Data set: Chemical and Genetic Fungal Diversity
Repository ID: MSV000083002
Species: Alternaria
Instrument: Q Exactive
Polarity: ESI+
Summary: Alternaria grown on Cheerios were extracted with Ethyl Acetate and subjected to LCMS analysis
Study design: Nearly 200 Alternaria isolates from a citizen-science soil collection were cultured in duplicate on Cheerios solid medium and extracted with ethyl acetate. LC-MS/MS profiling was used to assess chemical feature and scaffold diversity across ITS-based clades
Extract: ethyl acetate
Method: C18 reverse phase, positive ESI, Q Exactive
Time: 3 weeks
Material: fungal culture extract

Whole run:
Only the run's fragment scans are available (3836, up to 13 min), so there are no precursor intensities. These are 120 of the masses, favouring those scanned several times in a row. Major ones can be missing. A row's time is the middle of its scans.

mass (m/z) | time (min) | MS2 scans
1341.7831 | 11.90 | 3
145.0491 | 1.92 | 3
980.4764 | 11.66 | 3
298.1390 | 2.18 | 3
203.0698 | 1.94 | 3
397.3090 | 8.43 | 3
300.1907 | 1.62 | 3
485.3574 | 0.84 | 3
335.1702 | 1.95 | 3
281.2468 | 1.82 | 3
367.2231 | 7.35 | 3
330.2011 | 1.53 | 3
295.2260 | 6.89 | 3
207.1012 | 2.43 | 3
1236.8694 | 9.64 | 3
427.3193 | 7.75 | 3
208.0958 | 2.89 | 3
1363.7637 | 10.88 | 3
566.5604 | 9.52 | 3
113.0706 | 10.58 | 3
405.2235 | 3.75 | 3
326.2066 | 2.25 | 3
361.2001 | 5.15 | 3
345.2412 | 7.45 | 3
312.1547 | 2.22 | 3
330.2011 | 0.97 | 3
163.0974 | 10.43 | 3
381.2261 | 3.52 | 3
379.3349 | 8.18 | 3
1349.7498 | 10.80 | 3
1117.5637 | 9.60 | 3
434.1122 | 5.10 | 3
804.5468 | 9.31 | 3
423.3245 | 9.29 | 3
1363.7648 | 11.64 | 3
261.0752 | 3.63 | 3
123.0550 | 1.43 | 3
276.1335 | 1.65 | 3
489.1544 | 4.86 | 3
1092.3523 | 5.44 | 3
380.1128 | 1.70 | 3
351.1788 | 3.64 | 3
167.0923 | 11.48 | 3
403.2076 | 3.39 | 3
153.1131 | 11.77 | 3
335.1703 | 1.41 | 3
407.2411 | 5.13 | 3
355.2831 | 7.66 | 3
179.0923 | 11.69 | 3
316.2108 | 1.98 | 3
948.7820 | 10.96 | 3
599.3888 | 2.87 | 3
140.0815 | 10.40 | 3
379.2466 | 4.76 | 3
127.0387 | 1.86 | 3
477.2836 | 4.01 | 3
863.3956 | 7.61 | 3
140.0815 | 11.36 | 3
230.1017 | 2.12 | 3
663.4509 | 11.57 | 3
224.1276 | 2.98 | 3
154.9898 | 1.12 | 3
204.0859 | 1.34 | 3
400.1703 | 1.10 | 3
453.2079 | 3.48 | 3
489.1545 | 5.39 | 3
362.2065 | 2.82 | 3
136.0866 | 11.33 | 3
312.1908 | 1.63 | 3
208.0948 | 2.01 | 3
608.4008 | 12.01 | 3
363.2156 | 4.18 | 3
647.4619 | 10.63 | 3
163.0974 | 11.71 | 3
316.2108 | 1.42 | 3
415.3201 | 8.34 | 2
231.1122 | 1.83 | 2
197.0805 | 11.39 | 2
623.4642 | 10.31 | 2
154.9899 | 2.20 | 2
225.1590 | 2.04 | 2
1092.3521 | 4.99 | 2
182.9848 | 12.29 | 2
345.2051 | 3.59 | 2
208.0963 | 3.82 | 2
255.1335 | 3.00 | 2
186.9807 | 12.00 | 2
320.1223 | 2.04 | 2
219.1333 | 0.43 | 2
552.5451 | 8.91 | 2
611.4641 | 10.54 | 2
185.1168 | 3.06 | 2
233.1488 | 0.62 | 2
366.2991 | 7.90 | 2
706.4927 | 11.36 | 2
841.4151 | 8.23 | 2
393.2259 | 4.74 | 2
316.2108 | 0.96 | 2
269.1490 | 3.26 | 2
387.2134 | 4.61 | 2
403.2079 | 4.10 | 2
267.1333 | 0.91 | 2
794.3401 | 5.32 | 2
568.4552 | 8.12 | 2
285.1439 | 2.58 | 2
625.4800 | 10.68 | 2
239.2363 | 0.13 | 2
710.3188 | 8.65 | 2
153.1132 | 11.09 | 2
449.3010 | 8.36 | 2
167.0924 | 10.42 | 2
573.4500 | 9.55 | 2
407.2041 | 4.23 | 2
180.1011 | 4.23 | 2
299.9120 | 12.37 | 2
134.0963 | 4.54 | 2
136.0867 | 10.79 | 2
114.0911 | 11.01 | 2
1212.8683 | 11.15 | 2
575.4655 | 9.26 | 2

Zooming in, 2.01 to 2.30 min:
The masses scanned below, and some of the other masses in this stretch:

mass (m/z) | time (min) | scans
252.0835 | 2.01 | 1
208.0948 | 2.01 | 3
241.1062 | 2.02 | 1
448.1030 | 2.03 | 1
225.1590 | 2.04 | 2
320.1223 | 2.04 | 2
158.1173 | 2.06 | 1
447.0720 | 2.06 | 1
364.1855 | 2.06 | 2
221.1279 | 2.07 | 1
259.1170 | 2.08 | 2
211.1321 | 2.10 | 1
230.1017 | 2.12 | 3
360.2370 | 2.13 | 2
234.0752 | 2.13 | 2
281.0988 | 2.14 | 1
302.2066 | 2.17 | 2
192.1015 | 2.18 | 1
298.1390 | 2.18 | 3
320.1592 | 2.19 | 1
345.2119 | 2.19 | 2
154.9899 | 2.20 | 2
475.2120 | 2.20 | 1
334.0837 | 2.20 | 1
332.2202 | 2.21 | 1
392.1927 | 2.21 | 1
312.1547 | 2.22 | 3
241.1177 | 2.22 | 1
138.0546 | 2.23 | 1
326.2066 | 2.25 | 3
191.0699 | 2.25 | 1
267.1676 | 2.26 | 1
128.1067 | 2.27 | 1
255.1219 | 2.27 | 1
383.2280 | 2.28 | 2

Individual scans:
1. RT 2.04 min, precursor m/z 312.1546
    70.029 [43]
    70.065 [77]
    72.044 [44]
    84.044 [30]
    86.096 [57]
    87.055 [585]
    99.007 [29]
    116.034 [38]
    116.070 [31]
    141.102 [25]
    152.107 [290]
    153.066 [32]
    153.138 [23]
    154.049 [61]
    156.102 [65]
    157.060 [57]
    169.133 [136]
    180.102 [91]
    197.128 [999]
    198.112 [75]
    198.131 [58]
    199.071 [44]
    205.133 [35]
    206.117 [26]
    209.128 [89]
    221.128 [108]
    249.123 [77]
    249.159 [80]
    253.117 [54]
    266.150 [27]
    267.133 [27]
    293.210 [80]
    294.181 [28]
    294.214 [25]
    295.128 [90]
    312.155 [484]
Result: Ion formula C14H22N3O5+; adduct and structure open.
Peak assignments:
  70.029 C3H4NO+
  70.065 C4H8N+
  72.044 C3H6NO+
  86.096 C5H12N+
  87.055 C3H7N2O+
  152.107 C9H14NO+ (loss of C5H8N2O4)
  154.049 C7H8NO3+ (loss of C7H14N2O2)
  156.102 C8H14NO2+ (loss of C6H8N2O3)
  157.060 C6H9N2O3+ (loss of C8H13NO2)
  169.133 C9H17N2O+ (loss of C5H5NO4)
  180.102 C10H14NO2+ (loss of C4H8N2O3)
  197.128 C10H17N2O2+ (loss of C4H5NO3)
  198.112 C10H16NO3+ (loss of C4H6N2O2)
  199.071 C8H11N2O4+ (loss of C6H11NO)
  209.128 C11H17N2O2+ (loss of C3H5NO3)
  221.128 C12H17N2O2+ (loss of C2H5NO3)
  249.123 C13H17N2O3+ (loss of CH5NO2)
  253.117 C12H17N2O4+ (loss of C2H5NO)
  295.128 C14H19N2O5+ (loss of NH3)
  312.155 C14H22N3O5+ precursor

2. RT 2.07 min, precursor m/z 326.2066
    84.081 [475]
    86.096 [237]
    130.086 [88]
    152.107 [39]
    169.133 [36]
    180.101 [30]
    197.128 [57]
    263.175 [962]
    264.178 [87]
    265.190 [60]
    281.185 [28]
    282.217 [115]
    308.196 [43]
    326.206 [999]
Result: Ion formula C16H28N3O4+; adduct and structure open. Likely class: Carboxylic acids and derivatives.
Peak assignments:
  84.081 C5H10N+
  86.096 C5H12N+
  130.086 C6H12NO2+ (loss of C10H16N2O2)
  152.107 C9H14NO+ (loss of C7H14N2O3)
  197.128 C10H17N2O2+ (loss of C6H11NO2)
  263.175 C15H23N2O2+ (loss of CH5NO2)
  265.190 C15H25N2O2+ (loss of CH3NO2)
  282.217 C15H28N3O2+ (loss of CO2)
  308.196 C16H26N3O3+ (loss of H2O)
  326.206 C16H28N3O4+ precursor

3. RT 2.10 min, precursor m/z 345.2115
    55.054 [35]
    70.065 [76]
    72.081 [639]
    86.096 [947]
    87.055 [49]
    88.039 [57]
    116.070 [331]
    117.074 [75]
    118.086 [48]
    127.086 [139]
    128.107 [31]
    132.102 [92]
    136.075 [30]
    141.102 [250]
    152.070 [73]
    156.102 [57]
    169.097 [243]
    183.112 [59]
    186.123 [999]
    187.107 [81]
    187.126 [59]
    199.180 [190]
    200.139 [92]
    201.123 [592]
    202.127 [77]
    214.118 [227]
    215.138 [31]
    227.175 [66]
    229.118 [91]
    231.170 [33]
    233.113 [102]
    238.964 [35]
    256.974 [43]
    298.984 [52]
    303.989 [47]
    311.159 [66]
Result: C15H29N4O5+; most likely C15H28N4O5 as [M+H]+. No structure assigned.
Peak assignments:
  70.065 C4H8N+
  72.081 C4H10N+
  86.096 C5H12N+
  87.055 C3H7N2O+
  88.039 C3H6NO2+
  116.070 C5H10NO2+
  118.086 C5H12NO2+
  127.086 C6H11N2O+
  132.102 C6H14NO2+
  141.102 C7H13N2O+
  152.070 C8H10NO2+ (loss of C7H19N3O3)
  156.102 C8H14NO2+ (loss of C7H15N3O3)
  169.097 C8H13N2O2+ (loss of C7H16N2O3)
  183.112 C9H15N2O2+ (loss of C6H14N2O3)
  186.123 C8H16N3O2+ (loss of C7H13NO3)
  187.107 C8H15N2O3+ (loss of C7H14N2O2)
  199.180 C11H23N2O+ (loss of C4H6N2O4)
  200.139 C9H18N3O2+ (loss of C6H11NO3)
  201.123 C9H17N2O3+ (loss of C6H12N2O2)
  214.118 C9H16N3O3+ (loss of C6H13NO2)
  227.175 C12H23N2O2+ (loss of C3H6N2O3)
  229.118 C10H17N2O4+ (loss of C5H12N2O)
  233.113 C9H17N2O5+ (loss of C6H12N2)

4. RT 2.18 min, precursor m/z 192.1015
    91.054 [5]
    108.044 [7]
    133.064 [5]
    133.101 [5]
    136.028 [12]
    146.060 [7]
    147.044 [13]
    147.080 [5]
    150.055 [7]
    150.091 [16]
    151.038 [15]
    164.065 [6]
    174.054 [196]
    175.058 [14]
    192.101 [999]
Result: Ion formula C11H14NO2+; adduct and structure open. A better scan would help confirm this.

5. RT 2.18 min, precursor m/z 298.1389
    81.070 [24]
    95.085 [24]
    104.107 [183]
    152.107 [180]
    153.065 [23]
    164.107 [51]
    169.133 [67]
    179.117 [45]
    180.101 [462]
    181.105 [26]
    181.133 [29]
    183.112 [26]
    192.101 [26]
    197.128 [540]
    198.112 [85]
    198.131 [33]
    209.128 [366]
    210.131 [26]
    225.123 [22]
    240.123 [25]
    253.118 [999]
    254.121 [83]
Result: Mass differences fit CH3NO to 253.118. Formula candidates: C13H20N3O5+ 0.64. Top candidate: [M+H]+ of C13H19N3O5. Assuming C13H20N3O5+: peaks explained: 253.118 C12H17N2O4+, 209.128 C11H17N2O2+, 198.112 C10H16NO3+, 197.128 C10H17N2O2+, 180.101 C10H14NO2+, 179.117 C10H15N2O+, 169.133 C9H17N2O+, 164.107 C10H14NO+, 152.107 C9H14NO+, 104.107 C5H14NO+.

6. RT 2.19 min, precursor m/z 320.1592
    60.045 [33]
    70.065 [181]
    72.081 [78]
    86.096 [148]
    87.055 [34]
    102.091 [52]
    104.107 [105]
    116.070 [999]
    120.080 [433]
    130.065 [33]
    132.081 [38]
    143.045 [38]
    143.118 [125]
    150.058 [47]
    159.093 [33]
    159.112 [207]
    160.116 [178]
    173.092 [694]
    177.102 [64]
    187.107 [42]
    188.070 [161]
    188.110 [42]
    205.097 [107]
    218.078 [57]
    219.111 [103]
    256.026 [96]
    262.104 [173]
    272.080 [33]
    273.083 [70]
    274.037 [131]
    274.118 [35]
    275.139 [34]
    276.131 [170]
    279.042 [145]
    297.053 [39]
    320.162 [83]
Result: Ion formula probably C16H22N3O4+.
Structure candidates for C16H21N3O4 [M+H]+, most likely first:
  Phe-Gly-Pro, NC(Cc1ccccc1)C(=O)NCC(=O)N1CCCC1C(=O)O, p=0.38
  Gly-Phe-Pro, NCC(=O)NC(Cc1ccccc1)C(=O)N1CCCC1C(=O)O, p=0.12
  something else, p=0.50
Peak assignments:
  70.065 C4H8N+
  72.081 C4H10N+
  86.096 C5H12N+
  102.091 C5H12NO+
  104.107 C5H14NO+
  116.070 C5H10NO2+
  120.080 C8H10N+
  143.118 C7H15N2O+ (loss of C9H7NO3)
  159.112 C7H15N2O2+ (loss of C9H7NO2)
  173.092 C7H13N2O3+ (loss of C9H9NO)
  177.102 C10H13N2O+ (loss of C6H9NO3)
  187.107 C8H15N2O3+ (loss of C8H7NO)
  188.070 C11H10NO2+ (loss of C5H12N2O2)
  205.097 C11H13N2O2+ (loss of C5H9NO2)
  320.162 C16H22N3O4+ precursor

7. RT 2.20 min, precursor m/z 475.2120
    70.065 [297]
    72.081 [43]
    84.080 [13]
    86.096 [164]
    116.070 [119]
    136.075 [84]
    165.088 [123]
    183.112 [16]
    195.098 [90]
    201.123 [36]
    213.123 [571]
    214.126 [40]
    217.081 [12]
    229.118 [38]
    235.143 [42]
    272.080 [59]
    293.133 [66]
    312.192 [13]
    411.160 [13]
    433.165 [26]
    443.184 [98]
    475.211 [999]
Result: Low-mass fragments fit 136.075 C8H10NO+, 116.070 C5H10NO2+, 86.096 C5H12N+, 72.081 C4H10N+, 70.065 C4H8N+.

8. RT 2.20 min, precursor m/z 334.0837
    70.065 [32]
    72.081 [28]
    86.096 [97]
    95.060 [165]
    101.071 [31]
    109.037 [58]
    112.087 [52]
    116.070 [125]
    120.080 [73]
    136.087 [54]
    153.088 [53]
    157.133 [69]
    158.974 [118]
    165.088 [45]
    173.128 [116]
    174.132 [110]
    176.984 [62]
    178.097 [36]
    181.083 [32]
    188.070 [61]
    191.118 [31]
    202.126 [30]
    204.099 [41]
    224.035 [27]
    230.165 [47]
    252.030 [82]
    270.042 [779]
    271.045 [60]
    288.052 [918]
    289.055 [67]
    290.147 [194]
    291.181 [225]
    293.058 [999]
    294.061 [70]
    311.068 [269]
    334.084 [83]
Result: Low-mass fragments fit 136.087 C7H10N3+, 120.080 C8H10N+, 116.070 C5H10NO2+, 112.087 C5H10N3+, 95.060 C5H7N2+, 86.096 C5H12N+.

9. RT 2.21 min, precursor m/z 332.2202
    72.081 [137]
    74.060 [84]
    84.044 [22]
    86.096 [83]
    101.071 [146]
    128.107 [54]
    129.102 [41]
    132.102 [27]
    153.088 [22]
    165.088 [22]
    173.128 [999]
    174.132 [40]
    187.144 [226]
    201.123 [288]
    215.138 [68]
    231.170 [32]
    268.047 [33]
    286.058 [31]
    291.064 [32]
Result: Low-mass fragments fit 128.107 C7H14NO+, 101.071 C4H9N2O+, 86.096 C5H12N+, 74.060 C3H8NO+, 72.081 C4H10N+.

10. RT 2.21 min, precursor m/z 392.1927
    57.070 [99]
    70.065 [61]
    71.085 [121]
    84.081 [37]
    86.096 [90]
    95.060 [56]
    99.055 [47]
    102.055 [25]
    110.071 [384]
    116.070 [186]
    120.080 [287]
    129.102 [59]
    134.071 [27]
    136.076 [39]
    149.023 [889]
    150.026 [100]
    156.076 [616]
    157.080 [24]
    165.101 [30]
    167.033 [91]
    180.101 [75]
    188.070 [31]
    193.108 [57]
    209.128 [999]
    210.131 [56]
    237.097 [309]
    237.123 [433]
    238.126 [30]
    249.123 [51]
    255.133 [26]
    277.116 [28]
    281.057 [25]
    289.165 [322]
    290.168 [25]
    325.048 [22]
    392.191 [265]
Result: Low-mass fragments fit 156.076 C6H10N3O2+, 129.102 C6H13N2O+, 120.080 C8H10N+, 116.070 C5H10NO2+, 110.071 C5H8N3+, 95.060 C5H7N2+, 86.096 C5H12N+, 71.085 C5H11+, 70.065 C4H8N+, 57.070 C4H9+. Formula candidates: C18H26N5O5+ 0.18.

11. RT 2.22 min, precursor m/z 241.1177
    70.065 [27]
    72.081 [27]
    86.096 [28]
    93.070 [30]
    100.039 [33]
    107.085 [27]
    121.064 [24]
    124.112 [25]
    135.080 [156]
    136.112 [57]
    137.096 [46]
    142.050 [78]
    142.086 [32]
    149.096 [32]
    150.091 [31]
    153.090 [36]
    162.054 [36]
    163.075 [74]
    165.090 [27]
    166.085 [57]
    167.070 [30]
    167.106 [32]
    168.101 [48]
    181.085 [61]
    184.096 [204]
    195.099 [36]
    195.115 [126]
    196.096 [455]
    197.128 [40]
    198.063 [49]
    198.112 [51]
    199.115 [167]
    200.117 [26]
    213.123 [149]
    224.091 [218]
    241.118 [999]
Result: Ion formula C11H17N2O4+; adduct and structure open.
Peak assignments:
  70.065 C4H8N+ (loss of C7H9NO4)
  72.081 C4H10N+ (loss of C7H7NO4)
  86.096 C5H12N+ (loss of C6H5NO4)
  93.070 C7H9+ (loss of C4H8N2O4)
  100.039 C4H6NO2+ (loss of C7H11NO2)
  107.085 C8H11+ (loss of C3H6N2O4)
  121.064 C8H9O+ (loss of C3H8N2O3)
  124.112 C8H14N+ (loss of C3H3NO4)
  135.080 C9H11O+ (loss of C2H6N2O3)
  136.112 C9H14N+ (loss of C2H3NO4)
  137.096 C9H13O+ (loss of C2H4N2O3)
  142.050 C6H8NO3+ (loss of C5H9NO)
  142.086 C7H12NO2+ (loss of C4H5NO2)
  149.096 C10H13O+ (loss of CH4N2O3)
  150.091 C9H12NO+ (loss of C2H5NO3)
  153.090 C9H13O2+ (loss of C2H4N2O2)
  162.054 C9H8NO2+
  163.075 C10H11O2+ (loss of CH6N2O2)
  165.090 C10H13O2+ (loss of CH4N2O2)
  166.085 C9H12NO2+ (loss of C2H5NO2)
  167.070 C9H11O3+ (loss of C2H6N2O)
  167.106 C10H15O2+ (loss of CH2N2O2)
  168.101 C9H14NO2+ (loss of C2H3NO2)
  181.085 C10H13O3+ (loss of CH4N2O)
  184.096 C9H14NO3+ (loss of C2H3NO)
  196.096 C10H14NO3+ (loss of CH3NO)
  197.128 C10H17N2O2+ (loss of CO2)
  198.063 C8H10N2O4+•
  198.112 C10H16NO3+ (loss of HNCO)
  213.123 C10H17N2O3+ (loss of CO)
  224.091 C11H14NO4+ (loss of NH3)
  241.118 C11H17N2O4+ precursor

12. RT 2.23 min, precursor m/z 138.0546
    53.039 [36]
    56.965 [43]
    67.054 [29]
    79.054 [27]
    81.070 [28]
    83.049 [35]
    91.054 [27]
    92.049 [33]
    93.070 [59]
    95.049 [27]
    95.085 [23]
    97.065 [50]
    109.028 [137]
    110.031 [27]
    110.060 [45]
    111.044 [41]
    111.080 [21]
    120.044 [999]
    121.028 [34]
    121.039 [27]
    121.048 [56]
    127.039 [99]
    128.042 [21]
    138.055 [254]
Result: Ion formula C7H8NO2+; adduct and structure open.
Peak assignments:
  109.028 C6H5O2+ (loss of CH3N)
  110.060 C6H8NO+ (loss of CO)
  111.044 C6H7O2+ (loss of HCN)
  120.044 C7H6NO+ (loss of H2O)
  138.055 C7H8NO2+ precursor

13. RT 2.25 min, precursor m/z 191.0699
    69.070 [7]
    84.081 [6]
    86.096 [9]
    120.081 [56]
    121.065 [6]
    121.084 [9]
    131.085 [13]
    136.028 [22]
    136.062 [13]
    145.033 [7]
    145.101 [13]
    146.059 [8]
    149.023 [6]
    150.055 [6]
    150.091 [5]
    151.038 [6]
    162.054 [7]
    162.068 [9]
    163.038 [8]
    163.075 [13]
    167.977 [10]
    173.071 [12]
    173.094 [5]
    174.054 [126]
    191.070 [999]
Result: Mass differences fit CO to 163.075. Low-mass fragments fit 131.085 C10H11+, 86.096 C5H12N+, 69.070 C5H9+.

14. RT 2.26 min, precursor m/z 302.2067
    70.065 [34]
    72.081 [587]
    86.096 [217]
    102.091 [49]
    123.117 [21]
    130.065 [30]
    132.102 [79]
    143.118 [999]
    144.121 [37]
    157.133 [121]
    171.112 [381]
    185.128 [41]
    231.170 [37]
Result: C14H28N3O4+; most likely C14H27N3O4 as [M+H]+. No structure assigned.
Structure candidates for C14H27N3O4 [M+H]+, most likely first:
  Ala-Val-Ile, CCC(C)C(NC(=O)C(NC(=O)C(C)N)C(C)C)C(=O)O, p=0.18
  Ala-Val-Leu, CC(C)CC(NC(=O)C(NC(=O)C(C)N)C(C)C)C(=O)O, p=0.12
  something else, p=0.70
Peak assignments:
  72.081 C4H10N+
  86.096 C5H12N+
  102.091 C5H12NO+
  132.102 C6H14NO2+ (loss of C8H14N2O2)
  143.118 C7H15N2O+ (loss of C7H13NO3)
  157.133 C8H17N2O+ (loss of C6H11NO3)
  171.112 C8H15N2O2+ (loss of C6H13NO2)
  185.128 C9H17N2O2+ (loss of C5H11NO2)

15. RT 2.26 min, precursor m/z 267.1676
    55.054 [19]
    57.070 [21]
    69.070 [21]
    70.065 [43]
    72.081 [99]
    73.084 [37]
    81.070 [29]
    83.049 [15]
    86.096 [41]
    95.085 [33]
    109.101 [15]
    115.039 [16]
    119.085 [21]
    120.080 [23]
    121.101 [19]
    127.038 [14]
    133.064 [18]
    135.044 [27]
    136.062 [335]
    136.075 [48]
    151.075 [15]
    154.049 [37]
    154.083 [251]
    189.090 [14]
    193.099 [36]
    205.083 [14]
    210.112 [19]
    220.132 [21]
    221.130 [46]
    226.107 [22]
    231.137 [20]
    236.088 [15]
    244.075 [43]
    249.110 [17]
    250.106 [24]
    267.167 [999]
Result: Ion formula probably C12H24N2NaO3+. Another ion of the same compound would help confirm this.

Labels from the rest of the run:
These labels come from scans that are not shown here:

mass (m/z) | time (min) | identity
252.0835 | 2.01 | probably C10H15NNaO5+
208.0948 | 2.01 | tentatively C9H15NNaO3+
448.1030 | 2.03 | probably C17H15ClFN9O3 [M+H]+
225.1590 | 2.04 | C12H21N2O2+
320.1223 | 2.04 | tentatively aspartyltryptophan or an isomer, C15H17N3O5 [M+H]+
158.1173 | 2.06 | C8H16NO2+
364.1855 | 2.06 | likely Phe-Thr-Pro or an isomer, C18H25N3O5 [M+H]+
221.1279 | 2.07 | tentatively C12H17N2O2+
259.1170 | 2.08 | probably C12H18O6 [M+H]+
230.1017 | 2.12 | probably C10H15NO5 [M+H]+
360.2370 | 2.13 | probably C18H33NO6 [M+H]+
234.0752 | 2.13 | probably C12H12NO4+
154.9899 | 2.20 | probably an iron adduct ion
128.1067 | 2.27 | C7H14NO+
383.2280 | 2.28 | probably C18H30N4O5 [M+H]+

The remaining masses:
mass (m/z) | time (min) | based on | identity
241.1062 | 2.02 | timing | probably [M+H-H2O]+ of the molecule that gives 259.1170 (C12H18O6)
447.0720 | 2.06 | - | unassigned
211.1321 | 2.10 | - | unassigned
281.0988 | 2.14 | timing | probably [M+Na]+ of the molecule that gives 259.1170 (C12H18O6)
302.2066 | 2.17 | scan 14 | probably C14H27N3O4 [M+H]+
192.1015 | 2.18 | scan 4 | probably C11H14NO2+
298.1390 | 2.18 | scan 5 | unassigned
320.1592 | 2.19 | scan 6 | tentatively C16H22N3O4+
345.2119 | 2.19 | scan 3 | probably C15H28N4O5 [M+H]+
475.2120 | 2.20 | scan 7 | unassigned
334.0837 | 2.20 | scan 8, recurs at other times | unassigned (perhaps background, or a peak's tail)
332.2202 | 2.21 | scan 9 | unassigned
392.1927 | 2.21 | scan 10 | unassigned
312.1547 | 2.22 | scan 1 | C14H22N3O5+
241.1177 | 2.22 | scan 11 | C11H17N2O4+
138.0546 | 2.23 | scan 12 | C7H8NO2+
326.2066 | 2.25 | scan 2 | C16H28N3O4+
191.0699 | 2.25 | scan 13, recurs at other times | unassigned (perhaps background, or a peak's tail)
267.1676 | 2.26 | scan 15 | tentatively C12H24N2NaO3+
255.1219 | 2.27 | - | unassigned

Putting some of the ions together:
- At 2.08 min, 3 masses probably come from one molecule, C12H18O6: 259.1170 [M+H]+, 281.0988 [M+Na]+ and 241.1062 [M+H-H2O]+.